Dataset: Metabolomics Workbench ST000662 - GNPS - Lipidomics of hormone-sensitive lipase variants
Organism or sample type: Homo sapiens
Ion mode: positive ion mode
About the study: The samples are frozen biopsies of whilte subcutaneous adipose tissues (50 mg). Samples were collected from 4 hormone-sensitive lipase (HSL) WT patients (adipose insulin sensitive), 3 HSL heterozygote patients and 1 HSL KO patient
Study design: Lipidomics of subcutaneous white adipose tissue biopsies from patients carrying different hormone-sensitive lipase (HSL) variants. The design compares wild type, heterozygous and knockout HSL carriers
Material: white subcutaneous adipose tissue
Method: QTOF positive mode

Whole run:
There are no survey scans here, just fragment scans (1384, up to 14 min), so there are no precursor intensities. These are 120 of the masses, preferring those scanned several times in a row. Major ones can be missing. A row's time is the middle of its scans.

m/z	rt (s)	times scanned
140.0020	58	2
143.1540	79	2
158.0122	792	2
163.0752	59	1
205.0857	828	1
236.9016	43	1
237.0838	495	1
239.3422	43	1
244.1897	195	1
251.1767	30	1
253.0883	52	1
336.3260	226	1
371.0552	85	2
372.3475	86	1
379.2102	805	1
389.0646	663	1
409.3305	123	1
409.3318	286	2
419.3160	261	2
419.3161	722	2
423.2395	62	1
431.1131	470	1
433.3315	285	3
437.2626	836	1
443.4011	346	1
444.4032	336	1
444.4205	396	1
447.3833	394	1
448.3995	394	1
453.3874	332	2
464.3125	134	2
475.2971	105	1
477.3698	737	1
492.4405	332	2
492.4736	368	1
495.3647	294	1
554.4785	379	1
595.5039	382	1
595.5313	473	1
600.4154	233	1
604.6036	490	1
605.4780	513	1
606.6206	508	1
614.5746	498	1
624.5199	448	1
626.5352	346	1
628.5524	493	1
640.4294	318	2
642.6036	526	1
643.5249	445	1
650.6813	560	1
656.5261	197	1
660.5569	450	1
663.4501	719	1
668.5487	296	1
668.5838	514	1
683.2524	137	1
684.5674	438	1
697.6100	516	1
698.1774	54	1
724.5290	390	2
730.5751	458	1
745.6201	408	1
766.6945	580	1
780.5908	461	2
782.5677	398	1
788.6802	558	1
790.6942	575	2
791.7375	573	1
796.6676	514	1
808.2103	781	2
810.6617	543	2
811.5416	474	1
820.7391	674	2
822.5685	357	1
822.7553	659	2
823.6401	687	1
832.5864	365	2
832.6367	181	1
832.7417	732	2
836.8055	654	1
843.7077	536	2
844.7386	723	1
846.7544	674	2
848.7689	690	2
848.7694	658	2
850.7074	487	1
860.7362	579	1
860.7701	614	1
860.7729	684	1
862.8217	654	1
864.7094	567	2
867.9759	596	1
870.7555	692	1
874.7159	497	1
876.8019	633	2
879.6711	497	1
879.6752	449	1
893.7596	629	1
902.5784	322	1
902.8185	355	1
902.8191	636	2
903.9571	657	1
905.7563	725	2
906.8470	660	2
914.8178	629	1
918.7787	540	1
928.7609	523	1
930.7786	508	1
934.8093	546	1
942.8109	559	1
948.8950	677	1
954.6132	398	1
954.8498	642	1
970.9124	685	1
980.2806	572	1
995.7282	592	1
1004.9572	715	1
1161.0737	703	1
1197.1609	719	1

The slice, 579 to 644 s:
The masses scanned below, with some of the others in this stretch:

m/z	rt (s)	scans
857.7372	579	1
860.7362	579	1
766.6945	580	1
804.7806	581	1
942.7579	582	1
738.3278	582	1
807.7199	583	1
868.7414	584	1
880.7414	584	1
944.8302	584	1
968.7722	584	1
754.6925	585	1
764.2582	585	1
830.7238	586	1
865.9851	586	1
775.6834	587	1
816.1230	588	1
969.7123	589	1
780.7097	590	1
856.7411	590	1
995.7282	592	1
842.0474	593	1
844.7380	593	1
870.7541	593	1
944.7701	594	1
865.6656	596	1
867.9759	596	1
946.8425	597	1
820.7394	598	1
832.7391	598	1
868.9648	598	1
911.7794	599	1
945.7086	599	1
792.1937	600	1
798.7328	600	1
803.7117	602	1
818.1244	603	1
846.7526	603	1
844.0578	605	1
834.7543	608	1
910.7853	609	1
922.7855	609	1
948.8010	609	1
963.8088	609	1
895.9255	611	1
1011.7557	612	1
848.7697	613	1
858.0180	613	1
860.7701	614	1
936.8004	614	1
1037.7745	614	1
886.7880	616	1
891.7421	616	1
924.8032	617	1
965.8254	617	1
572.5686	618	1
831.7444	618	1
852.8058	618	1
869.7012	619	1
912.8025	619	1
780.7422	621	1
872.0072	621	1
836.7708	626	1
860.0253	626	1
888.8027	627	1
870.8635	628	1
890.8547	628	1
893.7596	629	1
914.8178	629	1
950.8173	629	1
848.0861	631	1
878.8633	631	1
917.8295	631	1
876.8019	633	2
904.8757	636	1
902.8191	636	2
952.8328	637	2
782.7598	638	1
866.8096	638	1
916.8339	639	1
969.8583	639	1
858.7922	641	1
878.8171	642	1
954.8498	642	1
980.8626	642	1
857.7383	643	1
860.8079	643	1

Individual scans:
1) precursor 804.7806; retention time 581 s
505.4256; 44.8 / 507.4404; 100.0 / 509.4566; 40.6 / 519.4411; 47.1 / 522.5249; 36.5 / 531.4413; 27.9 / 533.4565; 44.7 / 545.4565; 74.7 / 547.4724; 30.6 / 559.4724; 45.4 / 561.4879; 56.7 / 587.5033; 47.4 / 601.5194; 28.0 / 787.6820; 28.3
Best ion formula, uncertain: C52H102NO4+. Much of the strong signal is not assigned to this ion.

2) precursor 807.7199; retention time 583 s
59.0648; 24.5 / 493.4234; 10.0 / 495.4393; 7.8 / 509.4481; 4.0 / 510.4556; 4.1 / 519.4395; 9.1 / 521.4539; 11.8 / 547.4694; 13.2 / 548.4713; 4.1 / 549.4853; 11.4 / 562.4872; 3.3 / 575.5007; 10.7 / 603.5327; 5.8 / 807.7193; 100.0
Ion formula C49H95N2O6+; adduct and structure open. Another ion of the same compound would help confirm this. (p = 0.96).
Fragment ions:
  495.4393: C31H59O4+
  510.4556: C31H60NO4+
  562.4872: C35H64NO4+
  807.7193: C49H95N2O6+ (precursor)

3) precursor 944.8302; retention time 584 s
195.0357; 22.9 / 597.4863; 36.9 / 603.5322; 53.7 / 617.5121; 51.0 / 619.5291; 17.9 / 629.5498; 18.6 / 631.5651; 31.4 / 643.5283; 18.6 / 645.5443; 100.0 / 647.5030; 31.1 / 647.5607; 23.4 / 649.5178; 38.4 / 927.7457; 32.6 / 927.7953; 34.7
C59H110NO7+; most likely C59H106O7 as [M+NH4]+. No structure assigned. (p = 0.92). Class: Glycerolipids.
Fragment ions:
  603.5322: C39H71O4+
  617.5121: C39H69O5+
  619.5291: C39H71O5+
  629.5498: C41H73O4+
  631.5651: C41H75O4+
  643.5283: C41H71O5+
  645.5443: C41H73O5+
  647.5607: C41H75O5+
  927.7953: C59H107O7+

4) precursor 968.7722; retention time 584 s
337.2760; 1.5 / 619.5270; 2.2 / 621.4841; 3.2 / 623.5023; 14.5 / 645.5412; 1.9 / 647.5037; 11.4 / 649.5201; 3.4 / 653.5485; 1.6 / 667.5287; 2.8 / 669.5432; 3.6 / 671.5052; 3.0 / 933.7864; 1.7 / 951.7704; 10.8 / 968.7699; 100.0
Ion formula C63H102NO6+; adduct and structure open. (p = 0.98). Class: Glycerolipids.
Fragment ions:
  337.2760: C21H37O3+
  621.4841: C41H65O4+
  623.5023: C41H67O4+
  647.5037: C43H67O4+
  649.5201: C43H69O4+
  653.5485: C43H73O4+
  667.5287: C43H71O5+
  669.5432: C43H73O5+
  671.5052: C45H67O4+
  951.7704: C63H101NO5+•
  968.7699: C63H102NO6+ (precursor)

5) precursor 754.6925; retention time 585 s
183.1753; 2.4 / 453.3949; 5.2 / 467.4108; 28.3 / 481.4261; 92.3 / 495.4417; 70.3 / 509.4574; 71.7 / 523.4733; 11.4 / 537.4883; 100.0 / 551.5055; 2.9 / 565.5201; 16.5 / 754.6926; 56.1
Lipid: TG 43:0 (C46H88O6, [M+NH4]+). Sum composition; the individual chains are not resolved.
Fragment ions:
  453.3949: C28H53O4+
  467.4108: C29H55O4+
  481.4261: C30H57O4+
  495.4417: C31H59O4+
  509.4574: C32H61O4+
  523.4733: C33H63O4+
  537.4883: C34H65O4+
  565.5201: C36H69O4+
  754.6926: C46H92NO6+ (precursor)

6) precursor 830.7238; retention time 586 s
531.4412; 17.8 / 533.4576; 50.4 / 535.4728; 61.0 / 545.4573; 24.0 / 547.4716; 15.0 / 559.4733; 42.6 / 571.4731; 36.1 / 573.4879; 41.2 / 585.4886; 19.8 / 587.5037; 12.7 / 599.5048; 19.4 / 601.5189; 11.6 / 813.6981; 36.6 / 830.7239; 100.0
[M+NH4]+ of TG 49:4, C52H92O6 (rule-based lipid annotation). Only the total of carbons and double bonds is known.
Fragment ions:
  531.4412: C34H59O4+
  533.4576: C34H61O4+
  535.4728: C34H63O4+
  545.4573: C35H61O4+
  547.4716: C35H63O4+
  559.4733: C36H63O4+
  571.4731: C37H63O4+
  573.4879: C37H65O4+
  585.4886: C38H65O4+
  587.5037: C38H67O4+
  599.5048: C39H67O4+
  601.5189: C39H69O4+
  813.6981: C52H93O6+
  830.7239: C52H96NO6+ (precursor)

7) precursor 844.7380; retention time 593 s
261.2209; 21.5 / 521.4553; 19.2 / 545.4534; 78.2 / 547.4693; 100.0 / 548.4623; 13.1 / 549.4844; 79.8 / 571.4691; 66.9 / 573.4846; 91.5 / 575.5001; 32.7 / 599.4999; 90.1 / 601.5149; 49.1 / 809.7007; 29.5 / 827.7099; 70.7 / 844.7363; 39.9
[M+NH4]+ of TG 50:4, C53H94O6 (rule-based lipid annotation).
Fragment ions:
  261.2209: C18H29O+
  521.4553: C33H61O4+
  545.4534: C35H61O4+
  547.4693: C35H63O4+
  549.4844: C35H65O4+
  571.4691: C37H63O4+
  573.4846: C37H65O4+
  575.5001: C37H67O4+
  599.4999: C39H67O4+
  809.7007: C53H93O5+
  827.7099: C53H95O6+
  844.7363: C53H98NO6+ (precursor)

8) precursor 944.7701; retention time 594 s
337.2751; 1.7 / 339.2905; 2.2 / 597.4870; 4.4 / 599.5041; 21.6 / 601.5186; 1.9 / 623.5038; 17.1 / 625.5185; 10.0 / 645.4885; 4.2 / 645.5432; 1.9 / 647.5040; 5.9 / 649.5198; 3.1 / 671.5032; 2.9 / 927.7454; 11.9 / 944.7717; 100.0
triacylglycerol; TG 58:10; C61H98O6; [M+NH4]+.
Fragment ions:
  337.2751: C21H37O3+
  339.2905: C21H39O3+
  597.4870: C39H65O4+
  599.5041: C39H67O4+
  601.5186: C39H69O4+
  623.5038: C41H67O4+
  625.5185: C41H69O4+
  645.4885: C43H65O4+
  645.5432: C41H73O5+
  647.5040: C43H67O4+
  649.5198: C43H69O4+
  671.5032: C45H67O4+
  927.7454: C61H99O6+
  944.7717: C61H102NO6+ (precursor)

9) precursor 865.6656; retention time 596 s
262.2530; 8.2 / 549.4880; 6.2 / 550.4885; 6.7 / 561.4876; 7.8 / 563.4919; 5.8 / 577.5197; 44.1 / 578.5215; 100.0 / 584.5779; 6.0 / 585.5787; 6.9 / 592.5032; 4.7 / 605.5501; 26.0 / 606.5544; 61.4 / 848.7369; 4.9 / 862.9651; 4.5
Elutes with scan 7, and together they fit one molecule, C53H94O6, as [M+NH4]+ there and [M+K]+ here. So this ion is probably C53H94KO6+.
Fragment ions:
  549.4880: C35H65O4+
  561.4876: C36H65O4+
  563.4919: C38H68K+
  577.5197: C37H69O4+
  578.5215: C39H71K+•
  585.5787: C37H77O4+
  605.5501: C39H73O4+

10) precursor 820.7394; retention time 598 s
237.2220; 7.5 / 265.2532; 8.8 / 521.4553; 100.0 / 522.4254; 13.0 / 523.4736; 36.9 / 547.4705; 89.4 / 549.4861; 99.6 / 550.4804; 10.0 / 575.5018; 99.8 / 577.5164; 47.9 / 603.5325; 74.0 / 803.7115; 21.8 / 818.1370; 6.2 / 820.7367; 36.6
Level 3: TG 48:2 | C51H94O6 | [M+NH4]+. Only the total of carbons and double bonds is known.
Fragment ions:
  237.2220: C16H29O+
  265.2532: C18H33O+
  521.4553: C33H61O4+
  522.4254: C32H58O5+•
  523.4736: C33H63O4+
  547.4705: C35H63O4+
  549.4861: C35H65O4+
  550.4804: C34H64NO4+
  575.5018: C37H67O4+
  577.5164: C37H69O4+
  603.5325: C39H71O4+
  803.7115: C51H95O6+
  820.7367: C51H98NO6+ (precursor)

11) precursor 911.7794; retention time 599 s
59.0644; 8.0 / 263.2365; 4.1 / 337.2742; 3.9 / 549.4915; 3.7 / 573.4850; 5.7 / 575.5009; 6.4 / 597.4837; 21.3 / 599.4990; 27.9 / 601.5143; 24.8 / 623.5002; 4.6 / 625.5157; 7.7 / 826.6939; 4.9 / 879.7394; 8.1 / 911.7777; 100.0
Best ion formula, uncertain: C57H103N2O6+. Another ion of the same compound would help confirm this. (p = 0.77).
Fragment ions:
  263.2365: C18H31O+
  337.2742: C21H37O3+
  597.4837: C34H65N2O6+
  599.4990: C34H67N2O6+
  601.5143: C34H69N2O6+
  826.6939: C52H92NO6+
  911.7777: C57H103N2O6+ (precursor)

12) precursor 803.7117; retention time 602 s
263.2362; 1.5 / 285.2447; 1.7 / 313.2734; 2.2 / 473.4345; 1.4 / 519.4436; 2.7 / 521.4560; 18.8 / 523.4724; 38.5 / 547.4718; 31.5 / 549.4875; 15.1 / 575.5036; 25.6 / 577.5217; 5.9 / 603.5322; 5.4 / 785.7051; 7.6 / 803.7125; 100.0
Comes out with scan 10, and the two masses fit one molecule, C51H94O6, as [M+NH4]+ there and [M+H]+ here. So this ion is probably C51H95O6+.
Fragment ions:
  285.2447: C17H33O3+
  313.2734: C19H37O3+
  519.4436: C33H59O4+
  521.4560: C33H61O4+
  523.4724: C33H63O4+
  547.4718: C35H63O4+
  549.4875: C35H65O4+
  575.5036: C37H67O4+
  577.5217: C37H69O4+
  603.5322: C39H71O4+
  785.7051: C51H93O5+
  803.7125: C51H95O6+ (precursor)

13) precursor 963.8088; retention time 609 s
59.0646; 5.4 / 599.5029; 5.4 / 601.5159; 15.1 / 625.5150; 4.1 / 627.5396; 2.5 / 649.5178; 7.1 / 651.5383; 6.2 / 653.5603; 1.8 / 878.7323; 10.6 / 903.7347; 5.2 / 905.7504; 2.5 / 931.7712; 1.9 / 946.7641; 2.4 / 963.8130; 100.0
Best ion formula, uncertain: C61H107N2O6+. Another ion of the same compound would help confirm this. (p = 0.82).
Fragment ions:
  625.5150: C36H69N2O6+
  651.5383: C43H71O4+
  653.5603: C42H73N2O3+
  903.7347: C58H97NO6+•
  905.7504: C58H99NO6+•
  963.8130: C61H107N2O6+ (precursor)

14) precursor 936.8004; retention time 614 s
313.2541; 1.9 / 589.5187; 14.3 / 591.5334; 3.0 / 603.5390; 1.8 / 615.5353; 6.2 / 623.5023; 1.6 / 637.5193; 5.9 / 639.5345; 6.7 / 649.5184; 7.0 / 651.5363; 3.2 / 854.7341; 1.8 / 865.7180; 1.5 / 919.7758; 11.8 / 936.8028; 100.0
Level 3: TG 57:7 | C60H102O6 | [M+NH4]+. Sum composition; the individual chains are not resolved.
Fragment ions:
  313.2541: C22H33O+
  589.5187: C38H69O4+
  591.5334: C38H71O4+
  615.5353: C40H71O4+
  623.5023: C41H67O4+
  637.5193: C42H69O4+
  639.5345: C42H71O4+
  649.5184: C43H69O4+
  651.5363: C43H71O4+
  854.7341: C58H96NO3+
  865.7180: C55H95NO6+•
  919.7758: C60H103O6+
  936.8028: C60H106NO6+ (precursor)

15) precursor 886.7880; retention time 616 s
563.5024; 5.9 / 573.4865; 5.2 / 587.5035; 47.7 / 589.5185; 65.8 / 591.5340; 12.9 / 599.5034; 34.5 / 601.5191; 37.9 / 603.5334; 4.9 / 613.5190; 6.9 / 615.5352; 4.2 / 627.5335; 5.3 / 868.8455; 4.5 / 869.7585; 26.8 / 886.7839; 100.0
Level 3: TG 53:4 | C56H100O6 | [M+NH4]+.
Fragment ions:
  563.5024: C36H67O4+
  573.4865: C37H65O4+
  587.5035: C38H67O4+
  589.5185: C38H69O4+
  591.5340: C38H71O4+
  599.5034: C39H67O4+
  601.5191: C39H69O4+
  603.5334: C39H71O4+
  613.5190: C40H69O4+
  615.5352: C40H71O4+
  627.5335: C41H71O4+
  869.7585: C56H101O6+
  886.7839: C56H104NO6+ (precursor)

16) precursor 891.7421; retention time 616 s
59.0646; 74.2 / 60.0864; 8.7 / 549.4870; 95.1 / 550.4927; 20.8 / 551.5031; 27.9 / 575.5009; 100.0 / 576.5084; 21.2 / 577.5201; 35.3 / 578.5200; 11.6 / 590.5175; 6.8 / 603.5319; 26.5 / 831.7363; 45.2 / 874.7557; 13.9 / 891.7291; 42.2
Appears at about the same time as scan 15, and the two masses fit one molecule, C56H100O6, as [M+NH4]+ there and [M+Na]+ here. The ion is then C56H100NaO6+.

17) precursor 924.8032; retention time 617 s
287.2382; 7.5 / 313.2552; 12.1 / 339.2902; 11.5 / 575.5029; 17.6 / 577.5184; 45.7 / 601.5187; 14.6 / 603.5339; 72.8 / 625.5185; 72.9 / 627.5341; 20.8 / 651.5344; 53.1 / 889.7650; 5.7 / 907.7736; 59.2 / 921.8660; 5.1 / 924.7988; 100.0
triacylglycerol; TG 56:6; C59H102O6; [M+NH4]+. Sum composition; the individual chains are not resolved.
Fragment ions:
  287.2382: C20H31O+
  313.2552: C22H33O+
  339.2902: C21H39O3+
  575.5029: C37H67O4+
  577.5184: C37H69O4+
  601.5187: C39H69O4+
  603.5339: C39H71O4+
  625.5185: C41H69O4+
  627.5341: C41H71O4+
  651.5344: C43H71O4+
  889.7650: C59H101O5+
  907.7736: C59H103O6+
  924.7988: C59H106NO6+ (precursor)

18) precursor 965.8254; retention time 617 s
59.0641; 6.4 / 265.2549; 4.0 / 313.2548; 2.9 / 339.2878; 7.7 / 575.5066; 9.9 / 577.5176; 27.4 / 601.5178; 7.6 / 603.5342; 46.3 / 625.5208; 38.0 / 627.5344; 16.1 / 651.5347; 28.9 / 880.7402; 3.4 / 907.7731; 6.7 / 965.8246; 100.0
Ion formula C61H109N2O6+; adduct and structure open. Another ion of the same compound would help confirm this. (p = 0.94).
Fragment ions:
  313.2548: C22H33O+
  339.2878: C21H39O3+
  625.5208: C41H69O4+
  880.7402: C56H98NO6+
  907.7731: C59H103O6+
  965.8246: C61H109N2O6+ (precursor)

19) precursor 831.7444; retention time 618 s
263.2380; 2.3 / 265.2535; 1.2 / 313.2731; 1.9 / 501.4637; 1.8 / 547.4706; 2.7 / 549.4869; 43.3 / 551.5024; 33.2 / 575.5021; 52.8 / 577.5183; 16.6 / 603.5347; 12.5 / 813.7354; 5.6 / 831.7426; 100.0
C53H99O6+; most likely C53H98O6 as [M+H]+. No structure assigned. (p = 0.98). Class: Glycerolipids.
Fragment ions:
  263.2380: C18H31O+
  547.4706: C35H63O4+
  549.4869: C35H65O4+
  551.5024: C35H67O4+
  575.5021: C37H67O4+
  577.5183: C37H69O4+
  603.5347: C39H71O4+
  813.7354: C53H97O5+
  831.7426: C53H99O6+ (precursor)

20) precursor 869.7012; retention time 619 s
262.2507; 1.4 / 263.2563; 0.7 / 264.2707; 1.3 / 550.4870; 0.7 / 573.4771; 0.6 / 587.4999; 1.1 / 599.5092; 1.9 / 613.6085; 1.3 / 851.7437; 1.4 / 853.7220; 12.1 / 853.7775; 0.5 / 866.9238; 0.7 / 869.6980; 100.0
Elutes with scan 19, and together they fit one molecule, C53H98O6, as [M+H]+ there and [M+K]+ here. So this ion is probably C53H98KO6+.

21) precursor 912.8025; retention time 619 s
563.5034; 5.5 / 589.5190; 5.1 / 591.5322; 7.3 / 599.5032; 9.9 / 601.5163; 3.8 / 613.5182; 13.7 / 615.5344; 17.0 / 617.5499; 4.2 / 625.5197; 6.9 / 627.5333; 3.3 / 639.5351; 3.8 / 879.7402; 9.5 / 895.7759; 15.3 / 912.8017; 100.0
triacylglycerol; TG 55:5; C58H102O6; [M+NH4]+.
Fragment ions:
  563.5034: C36H67O4+
  589.5190: C38H69O4+
  591.5322: C38H71O4+
  599.5032: C39H67O4+
  601.5163: C39H69O4+
  613.5182: C40H69O4+
  615.5344: C40H71O4+
  617.5499: C40H73O4+
  625.5197: C41H69O4+
  627.5333: C41H71O4+
  639.5351: C42H71O4+
  895.7759: C58H103O6+
  912.8017: C58H106NO6+ (precursor)

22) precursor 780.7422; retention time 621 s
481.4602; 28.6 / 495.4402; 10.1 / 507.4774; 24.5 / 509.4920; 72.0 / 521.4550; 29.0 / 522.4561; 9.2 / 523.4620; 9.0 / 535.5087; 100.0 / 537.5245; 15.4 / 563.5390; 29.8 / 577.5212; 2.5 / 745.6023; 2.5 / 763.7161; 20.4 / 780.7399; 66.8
C49H98NO5+; most likely C49H94O5 as [M+NH4]+. No structure assigned. (p = 0.97). Class: Glycerolipids.
Fragment ions:
  481.4602: C31H61O3+
  495.4402: C31H59O4+
  507.4774: C33H63O3+
  509.4920: C33H65O3+
  535.5087: C35H67O3+
  537.5245: C35H69O3+
  563.5390: C37H71O3+
  763.7161: C49H95O5+
  780.7399: C49H98NO5+ (precursor)

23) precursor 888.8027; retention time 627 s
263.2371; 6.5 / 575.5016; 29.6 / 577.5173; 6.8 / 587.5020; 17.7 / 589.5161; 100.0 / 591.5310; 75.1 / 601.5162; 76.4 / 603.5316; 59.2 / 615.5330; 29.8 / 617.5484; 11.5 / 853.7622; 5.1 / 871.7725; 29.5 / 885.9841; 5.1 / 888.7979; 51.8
Level 3: TG 53:3 | C56H102O6 | [M+NH4]+. Sum composition; the individual chains are not resolved.
Fragment ions:
  263.2371: C18H31O+
  575.5016: C37H67O4+
  577.5173: C37H69O4+
  587.5020: C38H67O4+
  589.5161: C38H69O4+
  591.5310: C38H71O4+
  601.5162: C39H69O4+
  603.5316: C39H71O4+
  615.5330: C40H71O4+
  617.5484: C40H73O4+
  853.7622: C56H101O5+
  871.7725: C56H103O6+
  888.7979: C56H106NO6+ (precursor)

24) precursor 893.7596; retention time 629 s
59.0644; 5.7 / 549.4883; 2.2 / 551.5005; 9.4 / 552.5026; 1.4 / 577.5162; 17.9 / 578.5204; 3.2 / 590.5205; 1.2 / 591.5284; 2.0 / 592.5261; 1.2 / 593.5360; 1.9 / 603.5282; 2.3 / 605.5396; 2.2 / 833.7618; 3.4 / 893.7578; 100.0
Appears at about the same time as scan 23, and together they fit one molecule, C56H102O6, as [M+NH4]+ there and [M+Na]+ here. The ion is then C56H102NaO6+.

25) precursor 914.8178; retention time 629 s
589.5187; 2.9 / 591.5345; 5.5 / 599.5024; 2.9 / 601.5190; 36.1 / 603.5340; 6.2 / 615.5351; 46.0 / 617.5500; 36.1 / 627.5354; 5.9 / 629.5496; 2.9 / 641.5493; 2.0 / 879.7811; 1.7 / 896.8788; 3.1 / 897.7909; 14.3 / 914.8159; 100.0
Level 3: TG 55:4 | C58H104O6 | [M+NH4]+. Sum composition; the individual chains are not resolved.
Fragment ions:
  589.5187: C38H69O4+
  591.5345: C38H71O4+
  599.5024: C39H67O4+
  601.5190: C39H69O4+
  603.5340: C39H71O4+
  615.5351: C40H71O4+
  617.5500: C40H73O4+
  627.5354: C41H71O4+
  629.5496: C41H73O4+
  641.5493: C42H73O4+
  897.7909: C58H105O6+
  914.8159: C58H108NO6+ (precursor)

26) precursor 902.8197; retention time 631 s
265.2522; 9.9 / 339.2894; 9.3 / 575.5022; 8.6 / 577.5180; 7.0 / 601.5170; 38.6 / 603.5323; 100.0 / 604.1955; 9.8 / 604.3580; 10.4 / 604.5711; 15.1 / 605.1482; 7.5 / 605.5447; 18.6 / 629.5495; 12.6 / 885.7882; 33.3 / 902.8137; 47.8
Level 3: TG 54:3 | C57H104O6 | [M+NH4]+.
Fragment ions:
  265.2522: C18H33O+
  339.2894: C21H39O3+
  575.5022: C37H67O4+
  577.5180: C37H69O4+
  601.5170: C39H69O4+
  603.5323: C39H71O4+
  604.5711: C39H74NO3+
  629.5495: C41H73O4+
  885.7882: C57H105O6+
  902.8137: C57H108NO6+ (precursor)

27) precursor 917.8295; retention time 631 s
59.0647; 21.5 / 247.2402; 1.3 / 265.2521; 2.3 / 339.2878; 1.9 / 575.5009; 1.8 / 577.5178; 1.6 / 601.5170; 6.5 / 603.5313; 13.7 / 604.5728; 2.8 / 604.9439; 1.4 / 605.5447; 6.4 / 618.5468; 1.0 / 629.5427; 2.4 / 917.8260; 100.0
Ion formula C57H109N2O6+; adduct and structure open. Another ion of the same compound would help confirm this. (p = 0.97).
Fragment ions:
  265.2521: C18H33O+
  339.2878: C21H39O3+
  605.5447: C34H73N2O6+
  618.5468: C39H72NO4+
  629.5427: C36H73N2O6+
  917.8260: C57H109N2O6+ (precursor)

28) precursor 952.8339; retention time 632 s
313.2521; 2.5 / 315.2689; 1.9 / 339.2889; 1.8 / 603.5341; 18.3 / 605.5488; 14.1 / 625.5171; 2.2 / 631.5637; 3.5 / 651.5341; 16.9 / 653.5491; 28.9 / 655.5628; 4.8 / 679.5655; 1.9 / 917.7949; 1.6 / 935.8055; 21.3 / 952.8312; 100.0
triacylglycerol; TG 58:6; C61H106O6; [M+NH4]+. Only the total of carbons and double bonds is known.
Fragment ions:
  313.2521: C22H33O+
  315.2689: C22H35O+
  339.2889: C21H39O3+
  603.5341: C39H71O4+
  605.5488: C39H73O4+
  625.5171: C41H69O4+
  631.5637: C41H75O4+
  651.5341: C43H71O4+
  653.5491: C43H73O4+
  655.5628: C43H75O4+
  679.5655: C45H75O4+
  917.7949: C61H105O5+
  935.8055: C61H107O6+
  952.8312: C61H110NO6+ (precursor)

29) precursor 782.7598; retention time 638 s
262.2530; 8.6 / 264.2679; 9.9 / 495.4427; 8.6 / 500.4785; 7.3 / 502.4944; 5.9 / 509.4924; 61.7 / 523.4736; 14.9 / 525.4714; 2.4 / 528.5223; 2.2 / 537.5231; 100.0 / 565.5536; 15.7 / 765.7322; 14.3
C49H100NO5+; most likely C49H96O5 as [M+NH4]+. No structure assigned. (p = 0.97). Class: Glycerolipids.
Fragment ions:
  262.2530: C18H32N+
  264.2679: C18H34N+
  509.4924: C33H65O3+
  537.5231: C35H69O3+
  565.5536: C37H73O3+
  765.7322: C49H97O5+

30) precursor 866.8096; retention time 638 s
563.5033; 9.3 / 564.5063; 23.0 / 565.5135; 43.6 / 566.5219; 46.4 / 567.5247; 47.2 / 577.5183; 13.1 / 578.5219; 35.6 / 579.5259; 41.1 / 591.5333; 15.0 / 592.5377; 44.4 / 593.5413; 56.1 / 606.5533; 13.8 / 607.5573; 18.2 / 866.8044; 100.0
Ion formula C54H106NO6+; adduct and structure open. (p = 0.92) Class: Glycerolipids. The selected precursor is its M+2 isotope peak.

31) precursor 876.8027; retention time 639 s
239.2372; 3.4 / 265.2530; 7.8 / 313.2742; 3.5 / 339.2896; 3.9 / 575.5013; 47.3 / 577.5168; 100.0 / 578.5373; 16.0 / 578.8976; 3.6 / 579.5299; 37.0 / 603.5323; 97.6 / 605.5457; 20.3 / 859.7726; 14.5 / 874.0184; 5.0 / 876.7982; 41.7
[M+NH4]+ of TG 52:2, C55H102O6 (rule-based lipid annotation).
Fragment ions:
  265.2530: C18H33O+
  575.5013: C37H67O4+
  577.5168: C37H69O4+
  603.5323: C39H71O4+
  859.7726: C55H103O6+
  876.7982: C55H106NO6+ (precursor)

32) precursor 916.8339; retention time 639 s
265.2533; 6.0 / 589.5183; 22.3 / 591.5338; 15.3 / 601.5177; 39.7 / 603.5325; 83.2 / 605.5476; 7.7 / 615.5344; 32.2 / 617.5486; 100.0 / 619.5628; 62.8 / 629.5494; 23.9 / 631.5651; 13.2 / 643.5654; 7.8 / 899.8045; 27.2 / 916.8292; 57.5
Level 3: TG 55:3 | C58H106O6 | [M+NH4]+.
Fragment ions:
  265.2533: C18H33O+
  589.5183: C38H69O4+
  591.5338: C38H71O4+
  601.5177: C39H69O4+
  603.5325: C39H71O4+
  605.5476: C39H73O4+
  615.5344: C40H71O4+
  617.5486: C40H73O4+
  619.5628: C40H75O4+
  629.5494: C41H73O4+
  631.5651: C41H75O4+
  643.5654: C42H75O4+
  899.8045: C58H107O6+
  916.8292: C58H110NO6+ (precursor)

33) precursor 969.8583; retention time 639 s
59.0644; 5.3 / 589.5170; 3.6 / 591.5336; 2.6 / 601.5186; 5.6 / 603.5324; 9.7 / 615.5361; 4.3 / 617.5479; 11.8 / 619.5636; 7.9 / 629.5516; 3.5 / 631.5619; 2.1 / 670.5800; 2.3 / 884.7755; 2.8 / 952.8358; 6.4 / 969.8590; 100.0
Ion formula C61H113N2O6+; adduct and structure open. Another ion of the same compound would help confirm this. (p = 0.91).
Fragment ions:
  615.5361: C40H71O4+
  631.5619: C36H75N2O6+
  670.5800: C43H76NO4+
  884.7755: C56H102NO6+
  952.8358: C61H110NO6+
  969.8590: C61H113N2O6+ (precursor)

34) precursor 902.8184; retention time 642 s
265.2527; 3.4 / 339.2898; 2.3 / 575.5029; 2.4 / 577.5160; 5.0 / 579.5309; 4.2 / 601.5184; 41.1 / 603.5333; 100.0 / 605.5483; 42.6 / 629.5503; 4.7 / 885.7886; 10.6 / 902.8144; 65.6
Lipid: TG 54:3 (C57H104O6, [M+NH4]+). Only the total of carbons and double bonds is known.
Fragment ions:
  577.5160: C37H69O4+
  601.5184: C39H69O4+
  603.5333: C39H71O4+
  605.5483: C39H73O4+
  629.5503: C41H73O4+
  885.7886: C57H105O6+
  902.8144: C57H108NO6+ (precursor)

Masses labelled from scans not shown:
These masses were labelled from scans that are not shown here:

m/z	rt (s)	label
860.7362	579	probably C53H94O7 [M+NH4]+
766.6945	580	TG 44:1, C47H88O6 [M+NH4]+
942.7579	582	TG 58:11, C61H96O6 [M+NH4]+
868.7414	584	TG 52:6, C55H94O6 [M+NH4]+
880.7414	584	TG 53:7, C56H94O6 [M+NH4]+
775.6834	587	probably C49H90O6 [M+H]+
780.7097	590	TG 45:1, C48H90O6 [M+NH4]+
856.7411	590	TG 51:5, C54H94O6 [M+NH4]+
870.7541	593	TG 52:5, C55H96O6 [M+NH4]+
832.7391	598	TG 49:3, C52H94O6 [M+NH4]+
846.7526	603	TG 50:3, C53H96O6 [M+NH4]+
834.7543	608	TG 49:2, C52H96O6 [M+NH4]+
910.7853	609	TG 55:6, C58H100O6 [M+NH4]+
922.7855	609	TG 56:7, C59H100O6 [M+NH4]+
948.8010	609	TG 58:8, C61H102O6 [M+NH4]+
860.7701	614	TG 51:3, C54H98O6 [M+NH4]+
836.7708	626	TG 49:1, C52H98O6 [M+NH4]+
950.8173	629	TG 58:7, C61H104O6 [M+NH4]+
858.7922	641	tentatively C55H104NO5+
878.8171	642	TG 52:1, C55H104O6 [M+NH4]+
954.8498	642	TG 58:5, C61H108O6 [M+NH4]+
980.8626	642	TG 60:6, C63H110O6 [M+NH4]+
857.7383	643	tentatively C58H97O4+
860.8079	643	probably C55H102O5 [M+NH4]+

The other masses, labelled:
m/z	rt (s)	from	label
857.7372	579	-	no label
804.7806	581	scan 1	tentatively C52H102NO4+ (the spectrum may be mixed)
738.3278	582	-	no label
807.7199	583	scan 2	probably C49H95N2O6+
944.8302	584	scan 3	probably C59H106O7 [M+NH4]+
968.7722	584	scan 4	C63H102NO6+
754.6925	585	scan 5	TG 43:0, C46H88O6 [M+NH4]+
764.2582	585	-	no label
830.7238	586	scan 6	TG 49:4, C52H92O6 [M+NH4]+
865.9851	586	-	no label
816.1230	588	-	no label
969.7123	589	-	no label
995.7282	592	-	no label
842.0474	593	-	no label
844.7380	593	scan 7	TG 50:4, C53H94O6 [M+NH4]+
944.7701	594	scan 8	TG 58:10, C61H98O6 [M+NH4]+
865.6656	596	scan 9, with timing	probably [M+K]+ of the molecule that gives 844.7380 (TG 50:4)
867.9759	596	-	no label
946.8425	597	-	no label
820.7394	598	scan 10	TG 48:2, C51H94O6 [M+NH4]+
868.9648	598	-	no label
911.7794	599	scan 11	tentatively C57H103N2O6+
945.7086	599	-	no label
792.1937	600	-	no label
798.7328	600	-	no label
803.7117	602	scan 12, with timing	probably [M+H]+ of the molecule that gives 820.7394 (TG 48:2)
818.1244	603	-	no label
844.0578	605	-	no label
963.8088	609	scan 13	tentatively C61H107N2O6+
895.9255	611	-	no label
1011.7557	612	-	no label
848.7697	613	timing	probably [M+NH4]+ of the molecule that gives 831.7444 (C53H98O6)
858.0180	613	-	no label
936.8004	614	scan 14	TG 57:7, C60H102O6 [M+NH4]+
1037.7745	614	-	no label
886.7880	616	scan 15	TG 53:4, C56H100O6 [M+NH4]+
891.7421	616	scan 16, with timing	probably [M+Na]+ of the molecule that gives 886.7880 (TG 53:4)
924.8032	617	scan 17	TG 56:6, C59H102O6 [M+NH4]+
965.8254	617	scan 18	probably C61H109N2O6+
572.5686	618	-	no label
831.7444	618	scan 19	probably C53H98O6 [M+H]+
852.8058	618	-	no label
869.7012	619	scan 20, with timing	probably [M+K]+ of the molecule that gives 831.7444 (C53H98O6)
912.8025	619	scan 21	TG 55:5, C58H102O6 [M+NH4]+
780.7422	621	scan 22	probably C49H94O5 [M+NH4]+
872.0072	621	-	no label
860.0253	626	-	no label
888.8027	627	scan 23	TG 53:3, C56H102O6 [M+NH4]+
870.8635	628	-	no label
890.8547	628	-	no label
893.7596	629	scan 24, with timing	probably [M+Na]+ of the molecule that gives 888.8027 (TG 53:3)
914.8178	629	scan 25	TG 55:4, C58H104O6 [M+NH4]+
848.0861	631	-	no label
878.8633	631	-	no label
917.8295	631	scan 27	probably C57H109N2O6+
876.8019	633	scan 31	TG 52:2, C55H102O6 [M+NH4]+
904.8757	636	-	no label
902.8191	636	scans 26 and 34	TG 54:3, C57H104O6 [M+NH4]+
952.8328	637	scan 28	TG 58:6, C61H106O6 [M+NH4]+
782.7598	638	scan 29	probably C49H96O5 [M+NH4]+
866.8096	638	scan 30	perhaps an isotope peak of C54H106NO6+
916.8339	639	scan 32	TG 55:3, C58H106O6 [M+NH4]+
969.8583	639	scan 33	probably C61H113N2O6+

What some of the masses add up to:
- At 593 s, 2 masses probably come from one molecule, TG 50:4 (C53H94O6): 844.7380 [M+NH4]+ and 865.6656 [M+K]+.
- At 598 s, 2 masses probably come from one molecule, TG 48:2 (C51H94O6): 820.7394 [M+NH4]+ and 803.7117 [M+H]+.
- At 616 s, 2 masses probably come from one molecule, TG 53:4 (C56H100O6): 886.7880 [M+NH4]+ and 891.7421 [M+Na]+.
- At 618 s, 3 masses probably come from one molecule, C53H98O6: 831.7444 [M+H]+, 848.7697 [M+NH4]+ and 869.7012 [M+K]+.
- At 627 s, 2 masses probably come from one molecule, TG 53:3 (C56H102O6): 888.8027 [M+NH4]+ and 893.7596 [M+Na]+.